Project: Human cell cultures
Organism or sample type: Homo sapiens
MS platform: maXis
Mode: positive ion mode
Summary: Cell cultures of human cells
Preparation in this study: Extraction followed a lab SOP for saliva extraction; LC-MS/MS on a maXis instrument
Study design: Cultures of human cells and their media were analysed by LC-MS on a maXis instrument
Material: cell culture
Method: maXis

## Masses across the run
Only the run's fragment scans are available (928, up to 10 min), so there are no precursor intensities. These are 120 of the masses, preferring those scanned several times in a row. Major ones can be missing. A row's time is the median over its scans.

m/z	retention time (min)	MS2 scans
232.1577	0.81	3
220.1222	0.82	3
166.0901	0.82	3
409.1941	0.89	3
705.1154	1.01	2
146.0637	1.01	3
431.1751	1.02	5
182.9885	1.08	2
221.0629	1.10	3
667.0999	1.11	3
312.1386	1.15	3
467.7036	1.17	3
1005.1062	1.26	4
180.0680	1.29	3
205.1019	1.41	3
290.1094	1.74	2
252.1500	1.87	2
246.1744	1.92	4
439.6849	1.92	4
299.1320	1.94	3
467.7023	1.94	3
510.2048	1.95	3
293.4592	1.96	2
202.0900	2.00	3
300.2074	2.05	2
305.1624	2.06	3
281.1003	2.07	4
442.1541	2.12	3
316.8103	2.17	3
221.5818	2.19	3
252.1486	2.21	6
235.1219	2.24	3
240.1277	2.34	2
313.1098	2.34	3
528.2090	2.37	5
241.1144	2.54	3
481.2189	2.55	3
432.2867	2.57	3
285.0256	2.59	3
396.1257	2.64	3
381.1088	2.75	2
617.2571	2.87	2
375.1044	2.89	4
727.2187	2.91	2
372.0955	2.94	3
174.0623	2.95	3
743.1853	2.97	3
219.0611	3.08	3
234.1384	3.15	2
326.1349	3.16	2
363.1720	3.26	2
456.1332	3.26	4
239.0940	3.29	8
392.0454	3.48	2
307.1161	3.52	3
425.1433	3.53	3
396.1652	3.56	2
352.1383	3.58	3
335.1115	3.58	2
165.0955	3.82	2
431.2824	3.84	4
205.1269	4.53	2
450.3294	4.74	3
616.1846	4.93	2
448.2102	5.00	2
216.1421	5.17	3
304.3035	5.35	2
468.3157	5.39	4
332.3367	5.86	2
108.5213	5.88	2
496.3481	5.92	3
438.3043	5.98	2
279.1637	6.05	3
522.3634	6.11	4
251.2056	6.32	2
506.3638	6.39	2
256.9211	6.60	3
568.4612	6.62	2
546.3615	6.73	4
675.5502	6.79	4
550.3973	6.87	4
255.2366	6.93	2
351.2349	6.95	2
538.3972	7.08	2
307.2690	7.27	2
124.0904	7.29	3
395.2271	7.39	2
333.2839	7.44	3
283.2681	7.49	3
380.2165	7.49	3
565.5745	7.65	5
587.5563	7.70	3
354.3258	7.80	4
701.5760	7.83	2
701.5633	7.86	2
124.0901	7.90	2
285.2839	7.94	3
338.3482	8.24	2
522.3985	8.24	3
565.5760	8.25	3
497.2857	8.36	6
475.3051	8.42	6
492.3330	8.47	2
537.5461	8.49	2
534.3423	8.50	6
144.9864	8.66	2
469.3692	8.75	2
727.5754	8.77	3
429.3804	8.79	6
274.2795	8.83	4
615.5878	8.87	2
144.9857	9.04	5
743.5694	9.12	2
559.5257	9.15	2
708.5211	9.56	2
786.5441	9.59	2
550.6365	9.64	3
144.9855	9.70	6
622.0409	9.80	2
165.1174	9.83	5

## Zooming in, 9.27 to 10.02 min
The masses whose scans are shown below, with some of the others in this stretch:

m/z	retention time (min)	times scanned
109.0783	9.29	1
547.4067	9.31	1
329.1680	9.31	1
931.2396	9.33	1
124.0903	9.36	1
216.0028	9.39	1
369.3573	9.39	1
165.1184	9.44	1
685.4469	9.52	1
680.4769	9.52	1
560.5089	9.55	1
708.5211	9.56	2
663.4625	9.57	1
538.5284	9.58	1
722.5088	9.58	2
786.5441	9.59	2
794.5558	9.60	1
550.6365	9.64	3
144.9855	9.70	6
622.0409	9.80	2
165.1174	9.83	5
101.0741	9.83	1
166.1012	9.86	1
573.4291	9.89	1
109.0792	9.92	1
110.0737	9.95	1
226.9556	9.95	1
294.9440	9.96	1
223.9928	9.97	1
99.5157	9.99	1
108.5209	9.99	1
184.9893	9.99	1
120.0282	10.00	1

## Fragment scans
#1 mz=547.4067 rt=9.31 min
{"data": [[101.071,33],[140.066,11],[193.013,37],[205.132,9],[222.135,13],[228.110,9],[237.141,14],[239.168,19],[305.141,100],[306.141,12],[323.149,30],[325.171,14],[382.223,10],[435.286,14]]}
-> Ion C33H55O6+, likely [M+H]+ of C33H54O6; structure open. (p = 0.79). Likely class: Benzene and substituted derivatives.
Chance of each structure for C33H54O6 [M+H]+:
- Tris(2-ethylhexyl)trimellitate, CCCCC(CC)COC(=O)c1ccc(C(=O)OCC(CC)CCCC)c(C(=O)OCC(CC)CCCC)c1: 0.31
- trioctyl benzene-1,2,4-tricarboxylate, CCCCCCCCOC(=O)c1ccc(C(=O)OCCCCCCCC)c(C(=O)OCCCCCCCC)c1: 0.15
- CCCCCC(C)COC(=O)c1ccc(C(=O)OCCC(C)CCCC)c(C(=O)OCCCCC(C)CC)c1: 0.04
- tris(2-methylheptyl) benzene-1,2,4-tricarboxylate, CCCCCC(C)COC(=O)c1ccc(C(=O)OCC(C)CCCCC)c(C(=O)OCC(C)CCCCC)c1: 0.03
- other: 0.47
Annotated peaks:
- m/z 193.013 C9H5O5+
- m/z 239.168 C14H23O3+
- m/z 305.141 C17H21O5+
- m/z 323.149 C17H23O6+

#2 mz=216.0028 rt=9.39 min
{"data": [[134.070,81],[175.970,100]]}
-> Likely inorganic or metal-containing ion. This scan alone may not settle the call. (p = 0.78)

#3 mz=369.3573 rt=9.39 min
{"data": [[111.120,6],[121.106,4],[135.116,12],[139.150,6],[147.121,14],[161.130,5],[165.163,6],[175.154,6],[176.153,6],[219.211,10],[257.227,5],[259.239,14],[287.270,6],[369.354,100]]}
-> Best ion formula, uncertain: C27H45+.

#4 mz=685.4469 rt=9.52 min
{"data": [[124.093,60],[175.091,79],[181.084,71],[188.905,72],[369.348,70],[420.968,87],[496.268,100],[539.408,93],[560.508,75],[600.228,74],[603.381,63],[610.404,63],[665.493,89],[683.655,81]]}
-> Best ion formula, uncertain: C42H63NaO4P+. Another ion of the same compound would help confirm this.

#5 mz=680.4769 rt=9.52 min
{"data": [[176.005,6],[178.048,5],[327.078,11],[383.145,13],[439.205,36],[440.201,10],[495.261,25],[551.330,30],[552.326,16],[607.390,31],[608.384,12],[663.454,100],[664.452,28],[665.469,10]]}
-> Best ion formula, uncertain: C42H67NO4P+. This scan alone may not settle the call. (p = 0.56).
Annotated peaks:
- m/z 327.078 C18H16O4P+
- m/z 383.145 C22H24O4P+
- m/z 439.205 C26H32O4P+
- m/z 440.201 C25H31NO4P+
- m/z 551.330 C34H48O4P+
- m/z 552.326 C33H47NO4P+
- m/z 607.390 C38H56O4P+ (loss of C4H11N)
- m/z 608.384 C37H55NO4P+ (loss of C5H12)
- m/z 663.454 C42H64O4P+ (loss of NH3)
- m/z 664.452 C41H63NO4P+ (loss of CH4)

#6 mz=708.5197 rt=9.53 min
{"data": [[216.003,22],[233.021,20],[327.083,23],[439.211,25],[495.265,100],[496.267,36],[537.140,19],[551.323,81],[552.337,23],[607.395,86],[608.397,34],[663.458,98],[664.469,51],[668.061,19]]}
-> Losses from the precursor: C2H7N to 663.458. Formula candidates: C37H75NO9P+ 0.12.

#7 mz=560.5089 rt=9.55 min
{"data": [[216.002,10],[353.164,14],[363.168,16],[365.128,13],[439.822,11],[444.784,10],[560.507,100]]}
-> Best ion formula, uncertain: C34H67NNaO3+. Another ion of the same compound would help confirm this.

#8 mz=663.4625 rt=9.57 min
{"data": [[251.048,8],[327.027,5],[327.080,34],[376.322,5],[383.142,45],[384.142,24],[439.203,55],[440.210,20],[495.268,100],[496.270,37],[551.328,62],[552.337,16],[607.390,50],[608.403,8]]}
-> [M+H]+ of C42H63O4P, probably Tris(2,4-di-tert-butylphenyl)phosphate, CC(C)(C)c1ccc(OP(=O)(Oc2ccc(C(C)(C)C)cc2C(C)(C)C)Oc2ccc(C(C)(C)C)cc2C(C)(C)C)c(C(C)(C)C)c1. (p = 0.82). Likely class: Organic phosphoric acids and derivatives.
Chance of each structure for C42H63O4P [M+H]+:
- Tris(2,4-di-tert-butylphenyl)phosphate, CC(C)(C)c1ccc(OP(=O)(Oc2ccc(C(C)(C)C)cc2C(C)(C)C)Oc2ccc(C(C)(C)C)cc2C(C)(C)C)c(C(C)(C)C)c1: 0.82
- other: 0.18
Annotated peaks:
- m/z 383.142 C22H24O4P+
- m/z 439.203 C26H32O4P+
- m/z 495.268 C30H40O4P+
- m/z 551.328 C34H48O4P+
- m/z 607.390 C38H56O4P+ (loss of C4H8)

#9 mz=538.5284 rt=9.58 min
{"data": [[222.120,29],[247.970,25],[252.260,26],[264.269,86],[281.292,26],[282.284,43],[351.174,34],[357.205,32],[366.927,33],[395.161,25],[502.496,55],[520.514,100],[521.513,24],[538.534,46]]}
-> Ion C34H68NO3+, likely [M+H]+ of C34H67NO3; structure open. Some main peaks are unassigned, so the spectrum may be mixed.

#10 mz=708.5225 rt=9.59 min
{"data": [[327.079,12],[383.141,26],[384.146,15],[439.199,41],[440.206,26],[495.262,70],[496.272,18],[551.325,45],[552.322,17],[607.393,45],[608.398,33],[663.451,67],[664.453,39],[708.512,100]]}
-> Formula candidates: C37H75NO9P+ 0.22.

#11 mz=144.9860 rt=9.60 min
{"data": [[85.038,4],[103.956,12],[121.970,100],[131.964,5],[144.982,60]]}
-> Best ion formula, uncertain: C5H2N2NaS+. Some main peaks are unassigned, so the spectrum may be mixed.

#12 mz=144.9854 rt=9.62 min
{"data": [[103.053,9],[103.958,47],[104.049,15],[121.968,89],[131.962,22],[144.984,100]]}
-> Best ion formula, uncertain: C5H2N2NaS+. This scan alone may not settle the call. Some main peaks are unassigned, so the spectrum may be mixed.

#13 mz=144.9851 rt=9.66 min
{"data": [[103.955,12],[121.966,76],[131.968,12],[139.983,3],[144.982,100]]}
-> Probably not a sample metabolite as such: chromium adduct ion, CrC2H7NO3+. (p = 0.86)

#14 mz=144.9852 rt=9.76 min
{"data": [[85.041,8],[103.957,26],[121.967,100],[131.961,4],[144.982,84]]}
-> Best ion formula, uncertain: C5H2N2NaS+. This scan alone may not settle the call. Some main peaks are unassigned, so the spectrum may be mixed.

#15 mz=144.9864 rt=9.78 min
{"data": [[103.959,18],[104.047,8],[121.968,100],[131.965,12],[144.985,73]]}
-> Likely inorganic or metal-containing ion. This scan alone may not settle the call. (p = 0.74)

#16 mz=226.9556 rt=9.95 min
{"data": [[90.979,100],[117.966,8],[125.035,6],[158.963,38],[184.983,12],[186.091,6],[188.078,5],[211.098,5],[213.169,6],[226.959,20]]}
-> Likely inorganic or metal-containing ion. (p = 0.80)

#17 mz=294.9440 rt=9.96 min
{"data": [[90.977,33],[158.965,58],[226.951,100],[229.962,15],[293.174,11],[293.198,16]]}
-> Probably not a sample metabolite as such: salt cluster ion, C4O4F6Na3+. (p = 0.97)

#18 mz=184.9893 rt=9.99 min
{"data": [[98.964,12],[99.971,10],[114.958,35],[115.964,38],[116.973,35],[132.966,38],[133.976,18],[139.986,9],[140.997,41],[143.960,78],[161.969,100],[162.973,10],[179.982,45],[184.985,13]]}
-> Likely inorganic or metal-containing ion. (p = 0.80)

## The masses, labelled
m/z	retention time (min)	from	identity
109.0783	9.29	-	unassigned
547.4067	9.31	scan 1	probably C33H54O6 [M+H]+
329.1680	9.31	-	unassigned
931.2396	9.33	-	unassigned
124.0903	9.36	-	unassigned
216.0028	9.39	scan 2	probably an inorganic or metal-containing ion
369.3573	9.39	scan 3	tentatively C27H45+
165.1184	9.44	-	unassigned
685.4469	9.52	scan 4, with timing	probably [M+Na]+ of the molecule that gives 663.4625 (likely Tris(2,4-di-tert-butylphenyl)phosphate), usually a lab contaminant
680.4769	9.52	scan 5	tentatively C42H67NO4P+
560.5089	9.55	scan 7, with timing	probably [M+Na]+ of the molecule that gives 538.5284 (C34H67NO3)
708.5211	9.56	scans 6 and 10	unassigned
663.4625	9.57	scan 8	likely Tris(2,4-di-tert-butylphenyl)phosphate, C42H63O4P [M+H]+, usually a lab contaminant
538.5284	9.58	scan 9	probably C34H67NO3 [M+H]+ (the spectrum may be mixed)
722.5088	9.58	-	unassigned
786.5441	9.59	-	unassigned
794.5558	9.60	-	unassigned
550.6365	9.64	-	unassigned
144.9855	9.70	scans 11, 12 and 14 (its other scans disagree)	tentatively C5H2N2NaS+ (the spectrum may be mixed)
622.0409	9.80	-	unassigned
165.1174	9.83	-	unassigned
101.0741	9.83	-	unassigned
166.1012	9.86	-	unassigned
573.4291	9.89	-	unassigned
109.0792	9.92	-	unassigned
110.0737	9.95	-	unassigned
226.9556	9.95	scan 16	probably an inorganic or metal-containing ion
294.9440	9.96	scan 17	probably a salt cluster ion
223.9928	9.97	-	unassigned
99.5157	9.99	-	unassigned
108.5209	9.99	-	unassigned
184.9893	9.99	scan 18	probably an inorganic or metal-containing ion
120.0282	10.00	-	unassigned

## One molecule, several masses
- At 9.57 min, 2 masses probably come from one molecule, likely Tris(2,4-di-tert-butylphenyl)phosphate (C42H63O4P), usually a lab contaminant: 663.4625 [M+H]+ and 685.4469 [M+Na]+.
- At 9.58 min, 2 masses probably come from one molecule, C34H67NO3: 538.5284 [M+H]+ and 560.5089 [M+Na]+.